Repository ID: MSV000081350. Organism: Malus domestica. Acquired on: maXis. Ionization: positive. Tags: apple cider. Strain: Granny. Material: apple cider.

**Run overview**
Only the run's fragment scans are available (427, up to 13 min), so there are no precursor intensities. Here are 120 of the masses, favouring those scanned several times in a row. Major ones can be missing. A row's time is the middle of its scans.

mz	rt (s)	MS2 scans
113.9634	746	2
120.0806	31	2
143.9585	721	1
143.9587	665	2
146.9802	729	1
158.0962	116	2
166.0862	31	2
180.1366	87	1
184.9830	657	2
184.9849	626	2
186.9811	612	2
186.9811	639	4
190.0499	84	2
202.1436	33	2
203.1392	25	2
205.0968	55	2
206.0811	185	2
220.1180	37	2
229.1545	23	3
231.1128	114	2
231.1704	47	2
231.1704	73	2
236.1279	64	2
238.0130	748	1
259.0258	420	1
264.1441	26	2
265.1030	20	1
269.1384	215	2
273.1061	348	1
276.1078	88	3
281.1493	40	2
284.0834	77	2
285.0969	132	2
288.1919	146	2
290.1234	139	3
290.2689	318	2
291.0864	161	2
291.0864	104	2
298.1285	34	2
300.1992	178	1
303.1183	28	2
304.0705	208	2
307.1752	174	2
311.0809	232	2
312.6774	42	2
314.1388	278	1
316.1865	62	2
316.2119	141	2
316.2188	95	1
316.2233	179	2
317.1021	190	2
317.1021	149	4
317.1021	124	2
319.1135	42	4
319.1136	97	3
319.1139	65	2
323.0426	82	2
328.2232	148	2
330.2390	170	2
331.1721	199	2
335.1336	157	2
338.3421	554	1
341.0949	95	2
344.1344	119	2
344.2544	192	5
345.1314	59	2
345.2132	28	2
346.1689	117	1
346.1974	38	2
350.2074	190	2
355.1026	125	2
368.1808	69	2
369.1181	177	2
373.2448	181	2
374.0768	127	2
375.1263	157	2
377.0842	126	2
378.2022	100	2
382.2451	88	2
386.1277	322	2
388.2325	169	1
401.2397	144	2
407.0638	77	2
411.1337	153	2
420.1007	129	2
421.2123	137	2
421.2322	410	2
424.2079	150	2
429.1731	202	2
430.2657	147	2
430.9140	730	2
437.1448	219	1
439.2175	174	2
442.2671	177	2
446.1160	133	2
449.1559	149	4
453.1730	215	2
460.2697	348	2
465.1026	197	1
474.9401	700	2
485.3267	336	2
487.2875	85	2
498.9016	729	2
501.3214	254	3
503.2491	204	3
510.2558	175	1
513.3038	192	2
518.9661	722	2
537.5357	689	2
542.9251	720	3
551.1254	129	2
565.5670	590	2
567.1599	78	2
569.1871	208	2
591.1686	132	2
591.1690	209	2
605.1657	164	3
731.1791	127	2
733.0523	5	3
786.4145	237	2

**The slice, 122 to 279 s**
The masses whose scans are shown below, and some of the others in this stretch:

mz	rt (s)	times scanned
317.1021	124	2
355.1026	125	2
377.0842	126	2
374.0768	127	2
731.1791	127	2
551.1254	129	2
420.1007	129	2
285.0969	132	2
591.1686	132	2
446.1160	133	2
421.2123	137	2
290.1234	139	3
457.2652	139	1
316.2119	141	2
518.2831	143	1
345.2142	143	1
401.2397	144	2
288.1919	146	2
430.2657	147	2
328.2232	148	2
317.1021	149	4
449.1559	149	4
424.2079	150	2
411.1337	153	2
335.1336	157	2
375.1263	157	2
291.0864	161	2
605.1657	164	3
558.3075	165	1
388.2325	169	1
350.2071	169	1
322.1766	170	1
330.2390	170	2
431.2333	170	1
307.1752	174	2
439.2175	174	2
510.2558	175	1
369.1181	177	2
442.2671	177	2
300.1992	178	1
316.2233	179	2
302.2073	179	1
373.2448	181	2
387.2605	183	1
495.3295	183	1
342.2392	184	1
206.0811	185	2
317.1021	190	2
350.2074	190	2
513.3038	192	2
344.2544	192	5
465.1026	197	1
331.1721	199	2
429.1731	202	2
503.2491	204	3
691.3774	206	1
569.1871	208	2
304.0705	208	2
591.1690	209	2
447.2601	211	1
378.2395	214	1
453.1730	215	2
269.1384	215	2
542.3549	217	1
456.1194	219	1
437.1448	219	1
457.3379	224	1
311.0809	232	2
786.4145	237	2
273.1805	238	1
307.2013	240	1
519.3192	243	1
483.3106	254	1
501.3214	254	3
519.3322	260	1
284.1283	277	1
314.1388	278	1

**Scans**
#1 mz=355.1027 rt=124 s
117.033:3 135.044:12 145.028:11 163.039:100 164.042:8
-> Level 2: Chlorogenic Acid | C16H18O9 | [M+H]+ | O=C(C=Cc1ccc(O)c(O)c1)OC1CC(O)(C(=O)O)CC(O)C1O The isomer Cryptochlorogenic acid (O=C(C=Cc1ccc(O)c(O)c1)OC1C(O)CC(O)(C(=O)O)CC1O) fits about as well.
Assigned peaks: m/z 163.039 C9H7O3+ | m/z 145.028 C9H5O2+ | m/z 135.044 C8H7O2+ | m/z 117.033 C8H5O+

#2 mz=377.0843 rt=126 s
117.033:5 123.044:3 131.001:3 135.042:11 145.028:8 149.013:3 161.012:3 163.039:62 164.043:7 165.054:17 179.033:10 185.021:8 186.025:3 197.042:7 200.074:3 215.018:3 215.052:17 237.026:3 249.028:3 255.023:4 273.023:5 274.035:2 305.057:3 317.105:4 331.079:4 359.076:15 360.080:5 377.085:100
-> Elutes with scan 1, and the two masses fit one molecule, C16H18O9, as [M+H]+ there and [M+Na]+ here. Tentative: Chlorogenic Acid (C16H18O9, [M+Na]+), O=C(C=Cc1ccc(O)c(O)c1)OC1CC(O)(C(=O)O)CC(O)C1O, or a close isomer. The isomer Cryptochlorogenic acid (O=C(C=Cc1ccc(O)c(O)c1)OC1C(O)CC(O)(C(=O)O)CC1O) fits about as well.
Assigned peaks: m/z 377.085 C16H18NaO9+ precursor | m/z 215.052 C7H12NaO6+ | m/z 197.042 C7H10NaO5+ | m/z 185.021 C9H6NaO3+ | m/z 179.033 C9H7O4+ | m/z 163.039 C9H7O3+ | m/z 145.028 C9H5O2+ | m/z 135.042 C6H8NaO2+ | m/z 117.033 C8H5O+

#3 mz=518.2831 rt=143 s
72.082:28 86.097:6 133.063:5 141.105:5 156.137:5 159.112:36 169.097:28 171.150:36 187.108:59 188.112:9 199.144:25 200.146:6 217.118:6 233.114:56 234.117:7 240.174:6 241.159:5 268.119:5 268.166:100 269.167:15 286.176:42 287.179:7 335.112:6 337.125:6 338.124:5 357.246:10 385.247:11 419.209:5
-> Ion C22H40N5O9+, likely [M+H]+ of C22H39N5O9; structure open.
Candidates for C22H39N5O9 [M+H]+, with the chance of each: 0.11 CC(C)C(N)C(=O)NC(CO)C(=O)NC(C(=O)NC(C(=O)NC(CC(=O)O)C(=O)O)C(C)C)C(C)C (in silico) | 0.05 CC(C)C(NC(=O)C(N)CO)C(=O)NC(C(=O)NC(C(=O)NC(CC(=O)O)C(=O)O)C(C)C)C(C)C (in silico) | 0.84 other
Assigned peaks: m/z 385.247 C21H31N5O2+• | m/z 337.125 C12H21N2O9+ | m/z 286.176 C13H24N3O4+ | m/z 268.166 C13H22N3O3+ | m/z 268.119 C14H14N5O+ | m/z 241.159 C17H21O+ | m/z 240.174 C17H22N+ | m/z 233.114 C9H17N2O5+ | m/z 217.118 C9H17N2O4+ | m/z 199.144 C10H19N2O2+ | m/z 187.108 C8H15N2O3+ | m/z 171.150 C9H19N2O+ | m/z 169.097 C8H13N2O2+ | m/z 159.112 C7H15N2O2+ | m/z 86.097 C5H12N+

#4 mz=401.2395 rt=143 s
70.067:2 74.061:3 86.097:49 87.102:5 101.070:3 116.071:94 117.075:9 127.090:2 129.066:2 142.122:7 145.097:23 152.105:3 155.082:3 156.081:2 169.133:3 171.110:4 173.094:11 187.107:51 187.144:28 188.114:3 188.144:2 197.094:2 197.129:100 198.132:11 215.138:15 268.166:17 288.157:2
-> Ion C18H33N4O6+, likely [M+H]+ of C18H32N4O6; structure open.
Candidates for C18H32N4O6 [M+H]+, with the chance of each: 0.13 CC(C)CC(N)C(=O)NC(C(=O)NC(C)C(=O)N1CCCC1C(=O)O)C(C)O (in silico) | 0.06 CCC(C)C(N)C(=O)NC(C(=O)NC(C)C(=O)N1CCCC1C(=O)O)C(C)O (in silico) | 0.81 other
Assigned peaks: m/z 268.166 C13H22N3O3+ | m/z 215.138 C10H19N2O3+ | m/z 197.129 C10H17N2O2+ | m/z 187.144 C9H19N2O2+ | m/z 187.107 C8H15N2O3+ | m/z 173.094 C10H11N3+• | m/z 145.097 C6H13N2O2+ | m/z 142.122 C8H16NO+ | m/z 116.071 C5H10NO2+ | m/z 86.097 C5H12N+

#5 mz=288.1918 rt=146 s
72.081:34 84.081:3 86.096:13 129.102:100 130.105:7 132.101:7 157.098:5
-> Ion C13H26N3O4+, likely [M+H]+ of C13H25N3O4; structure open. Class: Carboxylic acids and derivatives.
Candidates for C13H25N3O4 [M+H]+, with the chance of each: 0.32 Gly-Val-Leu, CC(C)CC(NC(=O)C(NC(=O)CN)C(C)C)C(=O)O | 0.07 Gly-Val-Ile, CCC(C)C(NC(=O)C(NC(=O)CN)C(C)C)C(=O)O | 0.61 other
Assigned peaks: m/z 157.098 C7H13N2O2+ | m/z 132.101 C6H14NO2+ | m/z 129.102 C6H13N2O+ | m/z 86.096 C5H12N+ | m/z 72.081 C4H10N+

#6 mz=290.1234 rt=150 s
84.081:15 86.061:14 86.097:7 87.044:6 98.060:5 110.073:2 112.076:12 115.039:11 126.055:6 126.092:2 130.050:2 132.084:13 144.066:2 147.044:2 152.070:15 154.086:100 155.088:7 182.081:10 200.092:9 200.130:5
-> Ion C12H20NO7+, likely [M+H]+ of C12H19NO7; structure open.
Assigned peaks: m/z 200.092 C9H14NO4+ | m/z 182.081 C9H12NO3+ | m/z 154.086 C8H12NO2+ | m/z 152.070 C8H10NO2+ | m/z 126.055 C6H8NO2+ | m/z 115.039 C5H7O3+ | m/z 112.076 C6H10NO+ | m/z 98.060 C5H8NO+ | m/z 87.044 C4H7O2+ | m/z 86.097 C5H12N+ | m/z 86.061 C4H8NO+ | m/z 84.081 C5H10N+

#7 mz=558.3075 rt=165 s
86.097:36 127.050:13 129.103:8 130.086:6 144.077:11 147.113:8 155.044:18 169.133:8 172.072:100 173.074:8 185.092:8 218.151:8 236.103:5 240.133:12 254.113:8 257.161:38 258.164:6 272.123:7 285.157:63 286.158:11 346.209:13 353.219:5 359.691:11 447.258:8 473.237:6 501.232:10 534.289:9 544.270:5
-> By mass alone: 172.072 C6H10N3O3+, 155.044 C6H7N2O3+, 147.113 C6H15N2O2+, 144.077 C5H10N3O2+, 127.050 C5H7N2O2+, 86.097 C5H12N+. Formula: undetermined. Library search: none.

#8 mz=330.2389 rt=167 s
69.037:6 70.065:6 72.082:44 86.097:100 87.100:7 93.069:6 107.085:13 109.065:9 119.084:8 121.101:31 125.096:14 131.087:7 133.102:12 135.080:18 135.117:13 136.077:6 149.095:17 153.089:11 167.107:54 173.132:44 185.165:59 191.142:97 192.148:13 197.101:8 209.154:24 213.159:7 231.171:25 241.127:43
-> Ion C16H32N3O4+, likely [M+H]+ of C16H31N3O4; structure open.
Candidates for C16H31N3O4 [M+H]+, with the chance of each: 0.11 Leu-Val-Val, CC(C)CC(N)C(=O)NC(C(=O)NC(C(=O)O)C(C)C)C(C)C | 0.89 other
Assigned peaks: m/z 231.171 C11H23N2O3+ | m/z 213.159 C11H21N2O2+ | m/z 209.154 C13H21O2+ | m/z 191.142 C13H19O+ | m/z 185.165 C10H21N2O+ | m/z 173.132 C13H17+ | m/z 167.107 C10H15O2+ | m/z 153.089 C7H11N3O+• | m/z 149.095 C10H13O+ | m/z 135.117 C10H15+ | m/z 135.080 C9H11O+ | m/z 133.102 C10H13+ | m/z 125.096 C8H13O+ | m/z 121.101 C9H13+ | m/z 109.065 C7H9O+ | m/z 107.085 C8H11+ | m/z 86.097 C5H12N+ | m/z 70.065 C4H8N+

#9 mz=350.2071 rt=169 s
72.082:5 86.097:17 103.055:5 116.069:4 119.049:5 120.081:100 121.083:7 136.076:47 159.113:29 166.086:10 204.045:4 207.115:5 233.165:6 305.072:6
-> Ion C18H28N3O4+, likely [M+H]+ of C18H27N3O4; structure open.
Candidates for C18H27N3O4 [M+H]+, with the chance of each: 0.14 Phe-Leu-Ala, CC(C)CC(NC(=O)C(N)Cc1ccccc1)C(=O)NC(C)C(=O)O | 0.07 Phe-Ala-Ile, CCC(C)C(NC(=O)C(C)NC(=O)C(N)Cc1ccccc1)C(=O)O | 0.06 Phe-Ile-Ala, CCC(C)C(NC(=O)C(N)Cc1ccccc1)C(=O)NC(C)C(=O)O | 0.73 other
Assigned peaks: m/z 233.165 C14H21N2O+ | m/z 166.086 C9H12NO2+ | m/z 159.113 C7H15N2O2+ | m/z 136.076 C8H10NO+ | m/z 120.081 C8H10N+ | m/z 119.049 C8H7O+ | m/z 103.055 C8H7+ | m/z 86.097 C5H12N+ | m/z 72.082 C4H10N+

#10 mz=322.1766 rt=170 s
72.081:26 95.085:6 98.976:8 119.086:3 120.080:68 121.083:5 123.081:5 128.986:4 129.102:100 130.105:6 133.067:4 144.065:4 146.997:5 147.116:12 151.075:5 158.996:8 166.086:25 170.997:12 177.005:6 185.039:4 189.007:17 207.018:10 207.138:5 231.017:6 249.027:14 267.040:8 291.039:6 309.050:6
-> Ion C16H24N3O4+, likely [M+H]+ of C16H23N3O4; structure open.
Assigned peaks: m/z 207.138 C13H19O2+ | m/z 166.086 C9H12NO2+ | m/z 151.075 C9H11O2+ | m/z 147.116 C11H15+ | m/z 129.102 C6H13N2O+ | m/z 123.081 C8H11O+ | m/z 120.080 C8H10N+ | m/z 95.085 C7H11+ | m/z 72.081 C4H10N+

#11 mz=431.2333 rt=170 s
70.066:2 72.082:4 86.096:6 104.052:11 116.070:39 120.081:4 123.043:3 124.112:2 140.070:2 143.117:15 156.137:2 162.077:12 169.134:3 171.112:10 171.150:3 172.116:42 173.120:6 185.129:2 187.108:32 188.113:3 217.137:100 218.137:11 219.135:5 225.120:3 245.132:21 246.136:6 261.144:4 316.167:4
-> By mass alone: 171.112 C8H15N2O2+, 116.070 C5H10NO2+, 86.096 C5H12N+. Formula: undetermined. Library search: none.

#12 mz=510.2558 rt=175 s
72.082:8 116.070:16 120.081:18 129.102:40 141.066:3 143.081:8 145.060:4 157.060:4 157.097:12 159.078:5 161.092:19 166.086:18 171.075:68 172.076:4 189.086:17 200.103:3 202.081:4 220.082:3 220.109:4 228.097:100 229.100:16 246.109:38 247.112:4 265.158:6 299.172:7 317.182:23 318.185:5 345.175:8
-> Ion C23H36N5O8+, likely [M+H]+ of C23H35N5O8; structure open. Class: Polypeptides.
Candidates for C23H35N5O8 [M+H]+, with the chance of each: 0.15 CC(C)C(NC(=O)CNC(=O)C(NC(=O)C(N)CO)C(C)O)C(=O)NC(Cc1ccccc1)C(=O)O (in silico) | 0.85 other
Assigned peaks: m/z 345.175 C14H25N4O6+ | m/z 317.182 C13H25N4O5+ | m/z 299.172 C13H23N4O4+ | m/z 265.158 C19H21O+ | m/z 246.109 C9H16N3O5+ | m/z 228.097 C9H14N3O4+ | m/z 189.086 C7H13N2O4+ | m/z 171.075 C7H11N2O3+ | m/z 166.086 C9H12NO2+ | m/z 161.092 C6H13N2O3+ | m/z 157.097 C7H13N2O2+ | m/z 143.081 C6H11N2O2+ | m/z 129.102 C6H13N2O+ | m/z 120.081 C8H10N+ | m/z 116.070 C5H10NO2+

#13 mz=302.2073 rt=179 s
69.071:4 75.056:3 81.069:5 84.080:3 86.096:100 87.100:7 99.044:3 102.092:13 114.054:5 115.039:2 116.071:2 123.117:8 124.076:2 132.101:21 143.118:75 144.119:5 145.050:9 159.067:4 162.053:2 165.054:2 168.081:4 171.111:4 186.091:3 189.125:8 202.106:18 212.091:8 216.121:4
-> Ion C14H28N3O4+, likely [M+H]+ of C14H27N3O4; structure open.
Assigned peaks: m/z 202.106 C9H16NO4+ | m/z 145.050 C6H9O4+ | m/z 143.118 C7H15N2O+ | m/z 132.101 C6H14NO2+ | m/z 123.117 C9H15+ | m/z 114.054 C5H8NO2+ | m/z 86.096 C5H12N+ | m/z 81.069 C6H9+

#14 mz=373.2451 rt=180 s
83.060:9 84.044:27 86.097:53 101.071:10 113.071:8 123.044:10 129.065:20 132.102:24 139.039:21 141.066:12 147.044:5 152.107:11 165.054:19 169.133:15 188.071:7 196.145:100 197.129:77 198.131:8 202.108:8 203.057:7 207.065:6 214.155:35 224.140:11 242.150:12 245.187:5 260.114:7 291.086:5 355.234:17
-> Ion C17H33N4O5+, likely [M+H]+ of C17H32N4O5; structure open.
Candidates for C17H32N4O5 [M+H]+, with the chance of each: 0.13 Gln-Ile-Leu, CCC(C)C(NC(=O)C(N)CCC(N)=O)C(=O)NC(CC(C)C)C(=O)O | 0.12 Gln-Leu-Leu, CC(C)CC(NC(=O)C(CC(C)C)NC(=O)C(N)CCC(N)=O)C(=O)O | 0.08 Gln-Leu-Ile, CCC(C)C(NC(=O)C(CC(C)C)NC(=O)C(N)CCC(N)=O)C(=O)O | 0.06 Gln-Ile-Ile, CCC(C)C(NC(=O)C(NC(=O)C(N)CCC(N)=O)C(C)CC)C(=O)O | 0.61 other
Assigned peaks: m/z 355.234 C17H31N4O4+ | m/z 245.187 C12H25N2O3+ | m/z 242.150 C11H20N3O3+ | m/z 224.140 C11H18N3O2+ | m/z 214.155 C10H20N3O2+ | m/z 202.108 C9H16NO4+ | m/z 197.129 C10H17N2O2+ | m/z 196.145 C10H18N3O+ | m/z 188.071 C11H10NO2+ | m/z 169.133 C9H17N2O+ | m/z 165.054 C9H9O3+ | m/z 152.107 C9H14NO+ | m/z 147.044 C9H7O2+ | m/z 141.066 C6H9N2O2+ | m/z 139.039 C7H7O3+ | m/z 132.102 C6H14NO2+ | m/z 129.065 C5H9N2O2+ | m/z 123.044 C7H7O2+ | m/z 113.071 C5H9N2O+ | m/z 101.071 C4H9N2O+ | m/z 86.097 C5H12N+ | m/z 84.044 C4H6NO+ | m/z 83.060 C4H7N2+

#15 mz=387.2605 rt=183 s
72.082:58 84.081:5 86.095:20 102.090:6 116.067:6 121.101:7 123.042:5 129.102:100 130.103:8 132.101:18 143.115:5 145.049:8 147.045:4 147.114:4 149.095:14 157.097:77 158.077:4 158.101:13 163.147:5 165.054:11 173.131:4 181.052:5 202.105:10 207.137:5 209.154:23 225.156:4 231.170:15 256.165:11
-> Ion C18H35N4O5+, likely [M+H]+ of C18H34N4O5; structure open.
Assigned peaks: m/z 256.165 C12H22N3O3+ | m/z 231.170 C11H23N2O3+ | m/z 209.154 C13H21O2+ | m/z 207.137 C13H19O2+ | m/z 165.054 C9H9O3+ | m/z 163.147 C12H19+ | m/z 157.097 C7H13N2O2+ | m/z 149.095 C10H13O+ | m/z 145.049 C6H9O4+ | m/z 132.101 C6H14NO2+ | m/z 129.102 C6H13N2O+ | m/z 121.101 C9H13+ | m/z 102.090 C5H12NO+ | m/z 86.095 C5H12N+ | m/z 84.081 C5H10N+

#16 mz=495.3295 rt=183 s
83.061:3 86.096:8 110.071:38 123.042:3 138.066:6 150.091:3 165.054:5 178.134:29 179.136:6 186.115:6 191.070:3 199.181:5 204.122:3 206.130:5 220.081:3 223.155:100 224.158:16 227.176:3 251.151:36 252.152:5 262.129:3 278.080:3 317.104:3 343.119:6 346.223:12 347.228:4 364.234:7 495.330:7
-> Ion C24H43N6O5+, likely [M+H]+ of C24H42N6O5; structure open.
Assigned peaks: m/z 495.330 C24H43N6O5+ precursor | m/z 364.234 C18H30N5O3+ | m/z 346.223 C18H28N5O2+ | m/z 251.151 C12H19N4O2+ | m/z 223.155 C11H19N4O+ | m/z 199.181 C11H23N2O+ | m/z 178.134 C10H16N3+ | m/z 138.066 C6H8N3O+ | m/z 110.071 C5H8N3+ | m/z 86.096 C5H12N+

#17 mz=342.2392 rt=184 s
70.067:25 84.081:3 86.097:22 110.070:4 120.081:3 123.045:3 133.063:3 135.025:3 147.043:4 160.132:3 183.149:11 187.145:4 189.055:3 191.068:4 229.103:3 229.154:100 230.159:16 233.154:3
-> [M+H]+ of C17H31N3O4: diprotin A, CCC(C)C(N)C(=O)N1CCCC1C(=O)NC(C(=O)O)C(C)CC, or an isomer much like it. Class: Carboxylic acids and derivatives.
Candidates for C17H31N3O4 [M+H]+, with the chance of each: 0.15 diprotin A, CCC(C)C(N)C(=O)N1CCCC1C(=O)NC(C(=O)O)C(C)CC | 0.04 Leu-Pro-Ile, CCC(C)C(NC(=O)C1CCCN1C(=O)C(N)CC(C)C)C(=O)O | 0.04 Ile-Pro-Leu, CCC(C)C(N)C(=O)N1CCCC1C(=O)NC(CC(C)C)C(=O)O | 0.77 other
Assigned peaks: m/z 229.154 C11H21N2O3+ | m/z 187.145 C9H19N2O2+ | m/z 183.149 C10H19N2O+ | m/z 86.097 C5H12N+

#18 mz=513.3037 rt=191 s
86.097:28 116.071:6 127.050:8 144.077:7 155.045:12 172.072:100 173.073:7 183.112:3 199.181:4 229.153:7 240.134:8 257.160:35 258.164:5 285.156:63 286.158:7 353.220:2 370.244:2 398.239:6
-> Ion C23H41N6O7+, likely [M+H]+ of C23H40N6O7; structure open.
Assigned peaks: m/z 398.239 C18H32N5O5+ | m/z 285.156 C12H21N4O4+ | m/z 257.160 C11H21N4O3+ | m/z 240.134 C11H18N3O3+ | m/z 172.072 C6H10N3O3+ | m/z 155.045 C6H7N2O3+ | m/z 144.077 C5H10N3O2+ | m/z 127.050 C5H7N2O2+ | m/z 116.071 C5H10NO2+ | m/z 86.097 C5H12N+

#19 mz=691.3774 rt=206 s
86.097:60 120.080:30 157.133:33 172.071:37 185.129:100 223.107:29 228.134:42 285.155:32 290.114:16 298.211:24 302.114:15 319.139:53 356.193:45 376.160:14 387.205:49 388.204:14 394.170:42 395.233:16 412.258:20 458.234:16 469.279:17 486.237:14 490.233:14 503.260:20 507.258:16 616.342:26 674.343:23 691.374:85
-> Ion C32H51N8O9+, likely [M+H]+ of C32H50N8O9; structure open. Class: Polypeptides.
Assigned peaks: m/z 691.374 C32H51N8O9+ precursor | m/z 503.260 C24H35N6O6+ | m/z 486.237 C26H34N2O7+• | m/z 458.234 C18H32N7O7+ | m/z 395.233 C24H31N2O3+ | m/z 388.204 C12H30N5O9+ | m/z 387.205 C22H29NO5+• | m/z 376.160 C16H26NO9+ | m/z 356.193 C15H26N5O5+ | m/z 302.114 C15H16N3O4+ | m/z 298.211 C13H26N6O2+• | m/z 228.134 C10H18N3O3+ | m/z 223.107 C11H15N2O3+ | m/z 185.129 C9H17N2O2+ | m/z 172.071 C6H10N3O3+ | m/z 157.133 C8H17N2O+ | m/z 86.097 C5H12N+

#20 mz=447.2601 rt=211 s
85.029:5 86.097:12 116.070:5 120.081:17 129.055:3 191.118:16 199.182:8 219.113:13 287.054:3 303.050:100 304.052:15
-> By mass alone: 120.081 C8H10N+, 116.070 C5H10NO2+, 86.097 C5H12N+. Formula: undetermined. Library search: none.

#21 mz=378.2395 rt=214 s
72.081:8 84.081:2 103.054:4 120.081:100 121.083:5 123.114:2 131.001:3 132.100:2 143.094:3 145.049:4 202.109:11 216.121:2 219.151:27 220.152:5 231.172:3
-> Ion C20H32N3O4+, likely [M+H]+ of C20H31N3O4; structure open.
Candidates for C20H31N3O4 [M+H]+, with the chance of each: 0.05 Phe-Val-Ile, CCC(C)C(NC(=O)C(NC(=O)C(N)Cc1ccccc1)C(C)C)C(=O)O | 0.05 Phe-Leu-Val, CC(C)CC(NC(=O)C(N)Cc1ccccc1)C(=O)NC(C(=O)O)C(C)C | 0.04 Phe-Ile-Val, CCC(C)C(NC(=O)C(N)Cc1ccccc1)C(=O)NC(C(=O)O)C(C)C | 0.86 other
Assigned peaks: m/z 202.109 C12H14N2O+• | m/z 120.081 C8H10N+ | m/z 72.081 C4H10N+

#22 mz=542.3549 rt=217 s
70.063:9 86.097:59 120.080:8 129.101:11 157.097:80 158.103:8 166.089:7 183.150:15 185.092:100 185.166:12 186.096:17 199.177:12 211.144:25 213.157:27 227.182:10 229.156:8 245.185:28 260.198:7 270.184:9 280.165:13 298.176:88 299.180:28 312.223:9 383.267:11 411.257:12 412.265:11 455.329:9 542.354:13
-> Ion C26H48N5O7+, likely [M+H]+ of C26H47N5O7; structure open.
Assigned peaks: m/z 542.354 C26H48N5O7+ precursor | m/z 383.267 C21H37NO5+• | m/z 298.176 C14H24N3O4+ | m/z 280.165 C14H22N3O3+ | m/z 245.185 C12H25N2O3+ | m/z 211.144 C11H19N2O2+ | m/z 185.092 C8H13N2O3+ | m/z 183.150 C10H19N2O+ | m/z 157.097 C7H13N2O2+ | m/z 129.101 C6H13N2O+ | m/z 120.080 C8H10N+ | m/z 86.097 C5H12N+

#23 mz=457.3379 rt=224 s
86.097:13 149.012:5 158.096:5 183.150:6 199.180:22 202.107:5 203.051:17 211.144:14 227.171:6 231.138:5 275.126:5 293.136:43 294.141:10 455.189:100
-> By mass alone: 158.096 C11H12N+, 86.097 C5H12N+. Formula: undetermined. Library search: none.

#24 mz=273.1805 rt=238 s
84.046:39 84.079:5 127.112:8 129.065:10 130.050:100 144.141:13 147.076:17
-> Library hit: CCCCCCCC(=O)NC(CCC(N)=O)C(=O)O; C13H24N2O4; [M+H]+.
Assigned peaks: m/z 147.076 C5H11N2O3+ from *NC(CCC(N)=O)C(=O)O | m/z 130.050 C5H8NO3+ from *C(CCC(N)=O)C(=O)O | m/z 129.065 C5H9N2O2+ | m/z 127.112 C8H15O+ from *C(=O)CCCCCCC

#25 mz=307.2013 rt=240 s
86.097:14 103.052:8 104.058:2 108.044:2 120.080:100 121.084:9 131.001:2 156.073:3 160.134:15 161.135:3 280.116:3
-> Ion C17H27N2O3+, likely [M+H]+ of C17H26N2O3; structure open.
Candidates for C17H26N2O3 [M+H]+, with the chance of each: 0.20 CCOC(=O)C(CC(C)C)NC(=O)C(N)Cc1ccccc1 (in silico) | 0.80 other
Assigned peaks: m/z 160.134 C8H18NO2+ | m/z 120.080 C8H10N+ | m/z 86.097 C5H12N+

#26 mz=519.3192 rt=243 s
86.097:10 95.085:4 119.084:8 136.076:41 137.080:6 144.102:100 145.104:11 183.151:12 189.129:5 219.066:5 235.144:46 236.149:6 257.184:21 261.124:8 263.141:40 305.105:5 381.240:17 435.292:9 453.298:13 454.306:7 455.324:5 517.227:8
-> By mass alone: 144.102 C7H14NO2+, 136.076 C8H10NO+. Formula: undetermined. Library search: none.

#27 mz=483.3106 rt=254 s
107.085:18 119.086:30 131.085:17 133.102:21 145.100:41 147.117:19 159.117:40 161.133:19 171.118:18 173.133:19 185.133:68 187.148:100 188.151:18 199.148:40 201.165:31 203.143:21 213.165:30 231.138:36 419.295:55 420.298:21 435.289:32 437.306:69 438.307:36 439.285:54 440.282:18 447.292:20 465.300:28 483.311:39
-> Ion formula C30H43O5+; adduct and structure open.
Assigned peaks: m/z 483.311 C30H43O5+ precursor | m/z 465.300 C30H41O4+ | m/z 439.285 C28H39O4+ | m/z 435.289 C29H39O3+ | m/z 419.295 C29H39O2+ | m/z 231.138 C15H19O2+ | m/z 213.165 C16H21+ | m/z 203.143 C14H19O+ | m/z 201.165 C15H21+ | m/z 199.148 C15H19+ | m/z 187.148 C14H19+ | m/z 185.133 C14H17+ | m/z 173.133 C13H17+ | m/z 171.118 C13H15+ | m/z 159.117 C12H15+ | m/z 147.117 C11H15+ | m/z 133.102 C10H13+ | m/z 131.085 C10H11+ | m/z 119.086 C9H11+ | m/z 107.085 C8H11+

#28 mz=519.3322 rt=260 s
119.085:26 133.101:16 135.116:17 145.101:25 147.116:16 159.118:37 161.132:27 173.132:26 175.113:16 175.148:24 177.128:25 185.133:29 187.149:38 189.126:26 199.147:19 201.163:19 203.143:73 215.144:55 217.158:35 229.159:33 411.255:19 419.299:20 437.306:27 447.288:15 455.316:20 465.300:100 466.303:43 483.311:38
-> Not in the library, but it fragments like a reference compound (CC1CCC2(C(=O)O)CCC3(C)C(=CCC4C5(C)C(O)C(O)C(O)C(C)(C)C5CCC43C)C2C1(C)O) offset by +13.9793 = +O -H2. That gives C30H46O7 ([M+H]+). The link is tentative.
Assigned peaks: m/z 483.311 C30H43O5+ | m/z 465.300 C30H41O4+ | m/z 455.316 C29H43O4+ | m/z 437.306 C29H41O3+ | m/z 419.299 C22H43O7+ | m/z 229.159 C16H21O+ | m/z 217.158 C15H21O+ | m/z 215.144 C15H19O+ | m/z 203.143 C14H19O+ | m/z 201.163 C15H21+ | m/z 199.147 C15H19+ | m/z 189.126 C13H17O+ | m/z 187.149 C14H19+ | m/z 185.133 C14H17+ | m/z 177.128 C12H17O+ | m/z 175.148 C13H19+ | m/z 175.113 C12H15O+ | m/z 173.132 C13H17+ | m/z 161.132 C12H17+ | m/z 159.118 C12H15+ | m/z 147.116 C11H15+ | m/z 145.101 C11H13+ | m/z 135.116 C10H15+ | m/z 133.101 C10H13+ | m/z 119.085 C9H11+

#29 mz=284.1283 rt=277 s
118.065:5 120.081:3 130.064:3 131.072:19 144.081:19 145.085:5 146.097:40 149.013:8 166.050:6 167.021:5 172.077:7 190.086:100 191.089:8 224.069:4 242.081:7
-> Ion C17H18NO3+, likely [M+H]+ of C17H17NO3; structure open.
Assigned peaks: m/z 242.081 C14H12NO3+ | m/z 190.086 C11H12NO2+ | m/z 166.050 C8H8NO3+ | m/z 146.097 C10H12N+ | m/z 144.081 C10H10N+ | m/z 131.072 C9H9N+• | m/z 118.065 C8H8N+

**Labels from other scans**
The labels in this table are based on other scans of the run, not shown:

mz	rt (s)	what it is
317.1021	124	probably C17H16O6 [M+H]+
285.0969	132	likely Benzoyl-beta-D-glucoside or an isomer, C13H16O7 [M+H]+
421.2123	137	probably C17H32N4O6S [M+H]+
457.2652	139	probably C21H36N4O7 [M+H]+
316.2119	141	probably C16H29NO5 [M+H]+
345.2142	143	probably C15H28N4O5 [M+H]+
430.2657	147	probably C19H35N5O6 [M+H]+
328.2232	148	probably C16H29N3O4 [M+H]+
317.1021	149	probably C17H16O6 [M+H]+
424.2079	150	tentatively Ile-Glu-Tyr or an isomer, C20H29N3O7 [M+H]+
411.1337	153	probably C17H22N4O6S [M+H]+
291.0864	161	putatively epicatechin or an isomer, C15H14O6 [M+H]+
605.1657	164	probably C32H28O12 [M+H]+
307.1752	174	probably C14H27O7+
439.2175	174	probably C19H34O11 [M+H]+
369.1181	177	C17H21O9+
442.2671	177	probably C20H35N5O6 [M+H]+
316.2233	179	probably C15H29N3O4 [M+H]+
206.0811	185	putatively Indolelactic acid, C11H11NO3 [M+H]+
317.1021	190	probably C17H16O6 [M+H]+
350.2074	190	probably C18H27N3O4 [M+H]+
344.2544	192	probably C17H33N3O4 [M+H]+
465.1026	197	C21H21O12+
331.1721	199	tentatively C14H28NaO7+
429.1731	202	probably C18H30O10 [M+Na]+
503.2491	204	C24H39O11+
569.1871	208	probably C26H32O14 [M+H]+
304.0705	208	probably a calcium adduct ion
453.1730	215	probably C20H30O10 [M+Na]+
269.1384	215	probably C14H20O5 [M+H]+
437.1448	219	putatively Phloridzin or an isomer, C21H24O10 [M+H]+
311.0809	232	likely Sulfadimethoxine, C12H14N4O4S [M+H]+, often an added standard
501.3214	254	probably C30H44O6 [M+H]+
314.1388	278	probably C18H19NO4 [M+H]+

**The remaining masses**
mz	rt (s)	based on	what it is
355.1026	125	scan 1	putatively Chlorogenic Acid or an isomer, C16H18O9 [M+H]+
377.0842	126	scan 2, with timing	probably [M+Na]+ of the molecule that gives 355.1026 (putatively Chlorogenic Acid or an isomer)
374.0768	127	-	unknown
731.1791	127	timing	probably [2M+Na]+ of the molecule that gives 355.1026 (putatively Chlorogenic Acid or an isomer)
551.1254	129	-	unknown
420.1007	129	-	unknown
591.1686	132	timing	probably [2M+Na]+ of the molecule that gives 285.0969 (likely Benzoyl-beta-D-glucoside or an isomer)
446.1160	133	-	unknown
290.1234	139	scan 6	probably C12H19NO7 [M+H]+
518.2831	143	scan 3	probably C22H39N5O9 [M+H]+
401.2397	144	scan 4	probably C18H32N4O6 [M+H]+
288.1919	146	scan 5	probably C13H25N3O4 [M+H]+
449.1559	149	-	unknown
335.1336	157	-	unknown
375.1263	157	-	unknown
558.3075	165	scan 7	unknown
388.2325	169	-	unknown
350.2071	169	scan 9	probably C18H27N3O4 [M+H]+
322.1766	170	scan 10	probably C16H23N3O4 [M+H]+
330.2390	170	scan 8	probably C16H31N3O4 [M+H]+
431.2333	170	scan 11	unknown
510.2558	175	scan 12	probably C23H35N5O8 [M+H]+
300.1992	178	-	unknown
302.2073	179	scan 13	probably C14H27N3O4 [M+H]+
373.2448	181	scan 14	probably C17H32N4O5 [M+H]+
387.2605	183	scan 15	probably C18H34N4O5 [M+H]+
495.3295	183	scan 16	probably C24H42N6O5 [M+H]+
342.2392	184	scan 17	diprotin A or an isomer, C17H31N3O4 [M+H]+
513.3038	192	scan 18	probably C23H40N6O7 [M+H]+
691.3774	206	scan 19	probably C32H50N8O9 [M+H]+
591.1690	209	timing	probably [M+Na]+ of the molecule that gives 569.1871 (C26H32O14)
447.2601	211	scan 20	unknown
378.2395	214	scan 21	probably C20H31N3O4 [M+H]+
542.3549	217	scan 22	probably C26H47N5O7 [M+H]+
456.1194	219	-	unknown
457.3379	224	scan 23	unknown
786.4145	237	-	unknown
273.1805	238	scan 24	putatively CCCCCCCC(=O)NC(CCC(N)=O)C(=O)O, C13H24N2O4 [M+H]+
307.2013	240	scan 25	probably C17H26N2O3 [M+H]+
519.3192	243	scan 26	unknown
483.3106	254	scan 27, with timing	probably [M+H-H2O]+ of the molecule that gives 501.3214 (C30H44O6)
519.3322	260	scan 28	probably C30H46O7 [M+H]+
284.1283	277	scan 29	probably C17H17NO3 [M+H]+

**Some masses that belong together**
- At 125 s, 3 masses probably come from one molecule, putatively Chlorogenic Acid or an isomer (C16H18O9): 355.1026 [M+H]+, 377.0842 [M+Na]+ and 731.1791 [2M+Na]+.
- At 132 s, 2 masses probably come from one molecule, likely Benzoyl-beta-D-glucoside or an isomer (C13H16O7): 285.0969 [M+H]+ and 591.1686 [2M+Na]+.
- At 208 s, 2 masses probably come from one molecule, C26H32O14: 569.1871 [M+H]+ and 591.1690 [M+Na]+.
- At 254 s, 2 masses probably come from one molecule, C30H44O6: 501.3214 [M+H]+ and 483.3106 [M+H-H2O]+.